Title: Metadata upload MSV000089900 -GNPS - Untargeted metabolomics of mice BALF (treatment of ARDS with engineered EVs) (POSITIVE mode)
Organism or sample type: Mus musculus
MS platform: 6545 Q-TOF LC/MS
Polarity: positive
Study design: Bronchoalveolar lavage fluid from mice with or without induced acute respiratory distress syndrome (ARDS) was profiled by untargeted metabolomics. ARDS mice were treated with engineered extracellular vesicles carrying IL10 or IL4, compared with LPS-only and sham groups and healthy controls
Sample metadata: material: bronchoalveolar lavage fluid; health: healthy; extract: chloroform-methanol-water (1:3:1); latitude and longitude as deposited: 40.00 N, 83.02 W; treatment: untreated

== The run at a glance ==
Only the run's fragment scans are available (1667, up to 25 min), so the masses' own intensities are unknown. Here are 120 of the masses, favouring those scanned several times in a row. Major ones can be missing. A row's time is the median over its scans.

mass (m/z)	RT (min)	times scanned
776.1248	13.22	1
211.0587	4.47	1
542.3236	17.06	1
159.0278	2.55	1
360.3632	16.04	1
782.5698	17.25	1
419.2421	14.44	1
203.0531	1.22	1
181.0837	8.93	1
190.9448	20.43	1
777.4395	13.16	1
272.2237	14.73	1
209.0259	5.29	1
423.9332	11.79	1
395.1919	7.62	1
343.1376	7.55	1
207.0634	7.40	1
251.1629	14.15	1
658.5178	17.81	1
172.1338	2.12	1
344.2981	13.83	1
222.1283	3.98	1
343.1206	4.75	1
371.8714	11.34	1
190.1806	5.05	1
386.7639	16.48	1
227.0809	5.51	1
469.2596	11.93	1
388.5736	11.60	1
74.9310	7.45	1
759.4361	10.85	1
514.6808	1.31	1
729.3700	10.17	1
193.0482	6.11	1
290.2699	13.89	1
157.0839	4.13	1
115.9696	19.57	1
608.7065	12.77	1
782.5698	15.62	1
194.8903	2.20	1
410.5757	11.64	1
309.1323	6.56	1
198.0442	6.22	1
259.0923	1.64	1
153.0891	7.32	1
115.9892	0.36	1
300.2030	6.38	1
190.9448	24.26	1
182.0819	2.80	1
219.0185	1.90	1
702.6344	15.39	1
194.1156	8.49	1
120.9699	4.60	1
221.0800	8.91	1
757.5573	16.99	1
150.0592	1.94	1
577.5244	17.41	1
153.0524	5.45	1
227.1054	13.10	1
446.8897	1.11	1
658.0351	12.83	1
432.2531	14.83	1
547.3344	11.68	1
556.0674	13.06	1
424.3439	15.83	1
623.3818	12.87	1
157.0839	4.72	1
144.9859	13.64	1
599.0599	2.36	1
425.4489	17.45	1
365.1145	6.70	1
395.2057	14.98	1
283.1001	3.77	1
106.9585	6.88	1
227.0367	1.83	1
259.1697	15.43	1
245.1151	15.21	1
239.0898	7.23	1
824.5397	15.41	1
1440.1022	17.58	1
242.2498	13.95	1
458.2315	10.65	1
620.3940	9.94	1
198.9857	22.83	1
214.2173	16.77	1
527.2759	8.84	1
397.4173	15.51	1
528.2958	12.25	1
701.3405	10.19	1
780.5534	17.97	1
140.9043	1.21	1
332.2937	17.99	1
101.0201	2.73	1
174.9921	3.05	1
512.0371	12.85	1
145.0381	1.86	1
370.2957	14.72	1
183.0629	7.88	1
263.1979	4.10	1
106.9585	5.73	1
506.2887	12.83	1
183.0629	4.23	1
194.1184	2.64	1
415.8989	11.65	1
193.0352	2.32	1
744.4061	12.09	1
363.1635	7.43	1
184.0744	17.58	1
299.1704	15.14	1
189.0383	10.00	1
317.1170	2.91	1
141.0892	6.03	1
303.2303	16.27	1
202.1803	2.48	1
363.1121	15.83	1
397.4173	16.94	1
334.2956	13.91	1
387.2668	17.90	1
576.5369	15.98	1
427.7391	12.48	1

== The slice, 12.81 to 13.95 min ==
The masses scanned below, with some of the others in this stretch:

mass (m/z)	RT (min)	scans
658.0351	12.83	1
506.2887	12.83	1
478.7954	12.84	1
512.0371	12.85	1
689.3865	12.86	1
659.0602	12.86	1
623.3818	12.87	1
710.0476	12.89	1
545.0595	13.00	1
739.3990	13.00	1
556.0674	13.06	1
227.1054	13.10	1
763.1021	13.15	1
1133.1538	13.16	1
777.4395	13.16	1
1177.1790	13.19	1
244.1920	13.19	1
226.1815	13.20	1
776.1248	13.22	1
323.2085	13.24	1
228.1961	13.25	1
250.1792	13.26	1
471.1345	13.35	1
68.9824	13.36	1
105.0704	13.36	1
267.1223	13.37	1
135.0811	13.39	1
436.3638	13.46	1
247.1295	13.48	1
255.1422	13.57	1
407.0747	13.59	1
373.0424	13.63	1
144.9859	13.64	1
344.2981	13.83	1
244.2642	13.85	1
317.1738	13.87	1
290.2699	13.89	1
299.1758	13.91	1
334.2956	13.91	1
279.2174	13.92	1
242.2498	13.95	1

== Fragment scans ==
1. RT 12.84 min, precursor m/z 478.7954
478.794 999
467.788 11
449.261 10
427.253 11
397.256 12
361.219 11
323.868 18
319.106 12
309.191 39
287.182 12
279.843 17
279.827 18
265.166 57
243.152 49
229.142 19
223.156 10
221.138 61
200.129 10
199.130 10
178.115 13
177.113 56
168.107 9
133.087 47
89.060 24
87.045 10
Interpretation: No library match. Formula: undetermined.

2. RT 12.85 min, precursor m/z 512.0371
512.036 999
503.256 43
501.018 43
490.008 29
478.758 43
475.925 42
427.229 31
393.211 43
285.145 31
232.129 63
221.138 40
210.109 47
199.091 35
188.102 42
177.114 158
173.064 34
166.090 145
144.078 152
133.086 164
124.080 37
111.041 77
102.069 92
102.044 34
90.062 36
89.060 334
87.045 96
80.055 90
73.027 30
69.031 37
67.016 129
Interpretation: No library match. Formula: undetermined.

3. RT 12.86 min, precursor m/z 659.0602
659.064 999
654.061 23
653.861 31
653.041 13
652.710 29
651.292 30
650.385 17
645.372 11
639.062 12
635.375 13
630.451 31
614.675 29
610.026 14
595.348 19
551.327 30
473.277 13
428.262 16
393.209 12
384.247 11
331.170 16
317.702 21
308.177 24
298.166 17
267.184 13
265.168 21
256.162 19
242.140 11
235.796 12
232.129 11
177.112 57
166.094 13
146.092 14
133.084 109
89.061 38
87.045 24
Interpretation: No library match. Formula: undetermined.

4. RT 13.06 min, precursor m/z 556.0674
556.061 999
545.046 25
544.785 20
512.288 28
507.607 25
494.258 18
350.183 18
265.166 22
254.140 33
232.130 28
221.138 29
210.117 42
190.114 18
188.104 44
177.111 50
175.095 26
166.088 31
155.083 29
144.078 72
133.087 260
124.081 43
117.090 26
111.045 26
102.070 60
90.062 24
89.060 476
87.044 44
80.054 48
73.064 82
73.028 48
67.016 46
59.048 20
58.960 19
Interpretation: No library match. Formula: undetermined.

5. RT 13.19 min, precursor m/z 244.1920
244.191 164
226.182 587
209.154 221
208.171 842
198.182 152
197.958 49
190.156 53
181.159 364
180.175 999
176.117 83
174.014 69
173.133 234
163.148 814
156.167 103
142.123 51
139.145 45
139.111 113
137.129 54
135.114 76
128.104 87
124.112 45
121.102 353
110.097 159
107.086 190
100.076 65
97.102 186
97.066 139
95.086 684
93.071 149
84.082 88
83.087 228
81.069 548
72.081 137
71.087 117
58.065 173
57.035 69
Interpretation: Composition C13H26NO3+; not identified further.
Annotated peaks: 58.065 C3H8N+; 72.081 C4H10N+; 83.087 C6H11+; 84.082 C5H10N+; 95.086 C7H11+; 97.066 C6H9O+; 97.102 C7H13+; 100.076 C5H10NO+; 107.086 C8H11+; 110.097 C7H12N+; 121.102 C9H13+; 124.112 C8H14N+; 139.111 C9H15O+; 142.123 C8H16NO+; 163.148 C12H19+; 173.133 C13H17+; 180.175 C12H22N+ loss of CH2O2 + H2O; 181.159 C12H21O+ loss of CH5NO2; 208.171 C13H22NO+ loss of 2 H2O; 209.154 C13H21O2+ loss of H2O + NH3; 226.182 C13H24NO2+ loss of H2O; 244.191 C13H26NO3+ precursor

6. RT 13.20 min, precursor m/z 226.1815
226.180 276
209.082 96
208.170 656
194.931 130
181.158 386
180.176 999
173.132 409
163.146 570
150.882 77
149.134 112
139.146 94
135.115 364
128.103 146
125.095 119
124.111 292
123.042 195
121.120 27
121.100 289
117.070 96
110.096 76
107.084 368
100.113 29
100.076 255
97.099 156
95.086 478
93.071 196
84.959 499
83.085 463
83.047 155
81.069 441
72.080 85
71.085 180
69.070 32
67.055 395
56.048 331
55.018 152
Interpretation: Composition C13H24NO2+; not identified further.
Annotated peaks: 55.018 C3H3O+; 67.055 C5H7+; 71.085 C5H11+; 72.080 C4H10N+; 81.069 C6H9+; 83.085 C6H11+; 93.071 C7H9+; 95.086 C7H11+; 100.076 C5H10NO+; 110.096 C7H12N+; 117.070 C9H9+; 173.132 C13H17+ loss of 2 H2O + NH3; 180.176 C12H22N+ loss of CH2O2; 208.170 C13H22NO+ loss of H2O; 226.180 C13H24NO2+ precursor
Possible structures (probability): 13-amino-13-oxotridecanoic acid, NC(=O)CCCCCCCCCCCC(=O)O as [M+H-H2O]+ (in silico), p=13%; azacyclotetradecane-2,14-dione, O=C1CCCCCCCCCCCC(=O)N1 as [M+H]+, p=6%; 12-cyanododecanoic acid, N#CCCCCCCCCCCCC(=O)O as [M+H]+, p=5%; none of these, p=76%

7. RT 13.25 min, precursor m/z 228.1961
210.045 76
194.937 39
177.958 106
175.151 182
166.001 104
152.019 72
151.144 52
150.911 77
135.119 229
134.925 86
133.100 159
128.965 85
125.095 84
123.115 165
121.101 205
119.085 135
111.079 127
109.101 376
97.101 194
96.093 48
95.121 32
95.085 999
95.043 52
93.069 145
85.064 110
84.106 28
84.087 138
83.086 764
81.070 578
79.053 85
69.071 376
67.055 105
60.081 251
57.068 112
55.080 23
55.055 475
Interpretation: Composition C13H26NO2+; not identified further.
Annotated peaks: 55.055 C4H7+; 60.081 C3H10N+; 67.055 C5H7+; 69.071 C5H9+; 79.053 C6H7+; 81.070 C6H9+; 83.086 C6H11+; 93.069 C7H9+; 95.085 C7H11+; 97.101 C7H13+; 109.101 C8H13+; 119.085 C9H11+; 121.101 C9H13+
Possible structures for C13H25NO2 [M+H]+ (probability): 13-aminotridec-8-enoic acid, NCCCCC=CCCCCCCC(=O)O, p=35%; none of these, p=65%

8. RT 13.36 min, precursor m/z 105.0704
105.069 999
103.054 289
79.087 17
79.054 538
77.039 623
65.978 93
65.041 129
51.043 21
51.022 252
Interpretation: Composition C8H9+; not identified further.
Annotated peaks: 51.022 C4H3+ loss of C4H6; 77.039 C6H5+ loss of C2H4; 79.054 C6H7+ loss of C2H2; 105.069 C8H9+ precursor

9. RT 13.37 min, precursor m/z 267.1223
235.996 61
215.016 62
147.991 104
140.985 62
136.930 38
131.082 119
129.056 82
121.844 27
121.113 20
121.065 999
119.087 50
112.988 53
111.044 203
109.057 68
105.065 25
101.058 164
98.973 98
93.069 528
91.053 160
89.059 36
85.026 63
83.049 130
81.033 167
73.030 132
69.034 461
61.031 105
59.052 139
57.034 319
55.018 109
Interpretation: Composition C14H19O5+; not identified further.
Annotated peaks: 55.018 C3H3O+; 57.034 C3H5O+; 69.034 C4H5O+; 81.033 C5H5O+; 83.049 C5H7O+; 93.069 C7H9+; 111.044 C6H7O2+; 112.988 C4HO4+; 121.065 C8H9O+; 129.056 C6H9O3+
Possible structures for C14H20O6 [M+H-H2O]+ (probability): Cc1ccc(C2OC(CO)C(O)C(C(O)CO)O2)cc1, p=6%; Cc1ccc(C2OCC(O)C(C(O)C(O)CO)O2)cc1, p=6%; none of these, p=88%

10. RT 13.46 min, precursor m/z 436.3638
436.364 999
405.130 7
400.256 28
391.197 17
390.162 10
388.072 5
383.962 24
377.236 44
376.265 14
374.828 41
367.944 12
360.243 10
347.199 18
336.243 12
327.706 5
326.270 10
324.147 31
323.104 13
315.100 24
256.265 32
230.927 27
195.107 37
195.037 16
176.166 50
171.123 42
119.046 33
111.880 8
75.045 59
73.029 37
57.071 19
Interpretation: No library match. Formula: undetermined.

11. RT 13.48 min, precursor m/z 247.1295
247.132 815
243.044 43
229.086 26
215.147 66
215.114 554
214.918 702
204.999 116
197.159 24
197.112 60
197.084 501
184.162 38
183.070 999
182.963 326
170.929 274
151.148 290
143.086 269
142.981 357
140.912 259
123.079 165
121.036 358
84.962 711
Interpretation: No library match. Formula: undetermined.

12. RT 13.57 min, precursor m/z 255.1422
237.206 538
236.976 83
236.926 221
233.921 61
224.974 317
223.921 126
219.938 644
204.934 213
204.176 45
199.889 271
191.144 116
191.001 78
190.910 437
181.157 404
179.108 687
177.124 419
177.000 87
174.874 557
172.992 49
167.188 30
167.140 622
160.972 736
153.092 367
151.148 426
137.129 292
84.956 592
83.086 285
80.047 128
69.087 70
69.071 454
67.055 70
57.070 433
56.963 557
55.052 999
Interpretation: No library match. Formula: undetermined.

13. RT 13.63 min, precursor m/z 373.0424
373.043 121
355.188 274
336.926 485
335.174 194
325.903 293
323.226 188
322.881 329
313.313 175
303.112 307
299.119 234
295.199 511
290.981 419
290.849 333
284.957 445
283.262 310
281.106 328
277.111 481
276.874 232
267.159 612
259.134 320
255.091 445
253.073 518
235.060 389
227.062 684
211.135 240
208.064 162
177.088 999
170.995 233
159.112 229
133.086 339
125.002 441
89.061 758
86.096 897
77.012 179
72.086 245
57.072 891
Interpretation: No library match. Formula: undetermined.

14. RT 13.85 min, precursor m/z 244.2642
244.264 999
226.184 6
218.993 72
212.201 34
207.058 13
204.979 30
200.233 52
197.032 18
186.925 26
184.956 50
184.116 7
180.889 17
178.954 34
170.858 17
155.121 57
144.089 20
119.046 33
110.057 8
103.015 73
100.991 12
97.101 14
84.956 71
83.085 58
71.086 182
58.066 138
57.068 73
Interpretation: Ion C15H34NO+, likely [M+H]+ of C15H33NO; structure open.

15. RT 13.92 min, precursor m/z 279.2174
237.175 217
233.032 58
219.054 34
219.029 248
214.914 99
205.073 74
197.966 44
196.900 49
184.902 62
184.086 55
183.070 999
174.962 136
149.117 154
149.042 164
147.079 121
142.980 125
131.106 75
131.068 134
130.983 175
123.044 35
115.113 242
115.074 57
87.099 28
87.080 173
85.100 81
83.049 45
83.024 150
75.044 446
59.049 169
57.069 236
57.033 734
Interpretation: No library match. Formula: undetermined.

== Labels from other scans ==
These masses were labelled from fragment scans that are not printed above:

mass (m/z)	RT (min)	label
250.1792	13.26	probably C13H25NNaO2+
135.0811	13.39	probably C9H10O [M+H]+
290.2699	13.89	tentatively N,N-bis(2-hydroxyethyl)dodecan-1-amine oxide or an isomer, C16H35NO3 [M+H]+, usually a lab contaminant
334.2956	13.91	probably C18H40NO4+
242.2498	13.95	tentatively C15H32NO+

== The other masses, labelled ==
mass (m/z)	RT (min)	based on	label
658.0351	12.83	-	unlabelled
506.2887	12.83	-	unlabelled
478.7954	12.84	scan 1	unlabelled
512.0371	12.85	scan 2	unlabelled
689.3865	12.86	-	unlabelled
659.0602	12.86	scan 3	unlabelled
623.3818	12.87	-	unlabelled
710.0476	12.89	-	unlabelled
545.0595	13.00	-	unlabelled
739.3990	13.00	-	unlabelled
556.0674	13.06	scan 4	unlabelled
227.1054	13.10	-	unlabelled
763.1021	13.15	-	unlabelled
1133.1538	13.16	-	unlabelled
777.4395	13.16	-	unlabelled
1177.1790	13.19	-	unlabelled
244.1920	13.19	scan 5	C13H26NO3+
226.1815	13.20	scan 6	C13H24NO2+
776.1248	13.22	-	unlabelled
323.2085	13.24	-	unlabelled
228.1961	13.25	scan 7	C13H26NO2+
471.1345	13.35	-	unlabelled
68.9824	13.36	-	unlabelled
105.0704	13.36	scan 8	C8H9+
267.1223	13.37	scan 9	C14H19O5+
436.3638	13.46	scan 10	unlabelled
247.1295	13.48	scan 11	unlabelled
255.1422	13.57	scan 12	unlabelled
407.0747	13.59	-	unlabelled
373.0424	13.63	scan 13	unlabelled
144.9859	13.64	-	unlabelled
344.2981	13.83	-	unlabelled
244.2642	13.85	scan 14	probably C15H33NO [M+H]+
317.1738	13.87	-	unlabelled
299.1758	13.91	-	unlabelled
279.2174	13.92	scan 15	unlabelled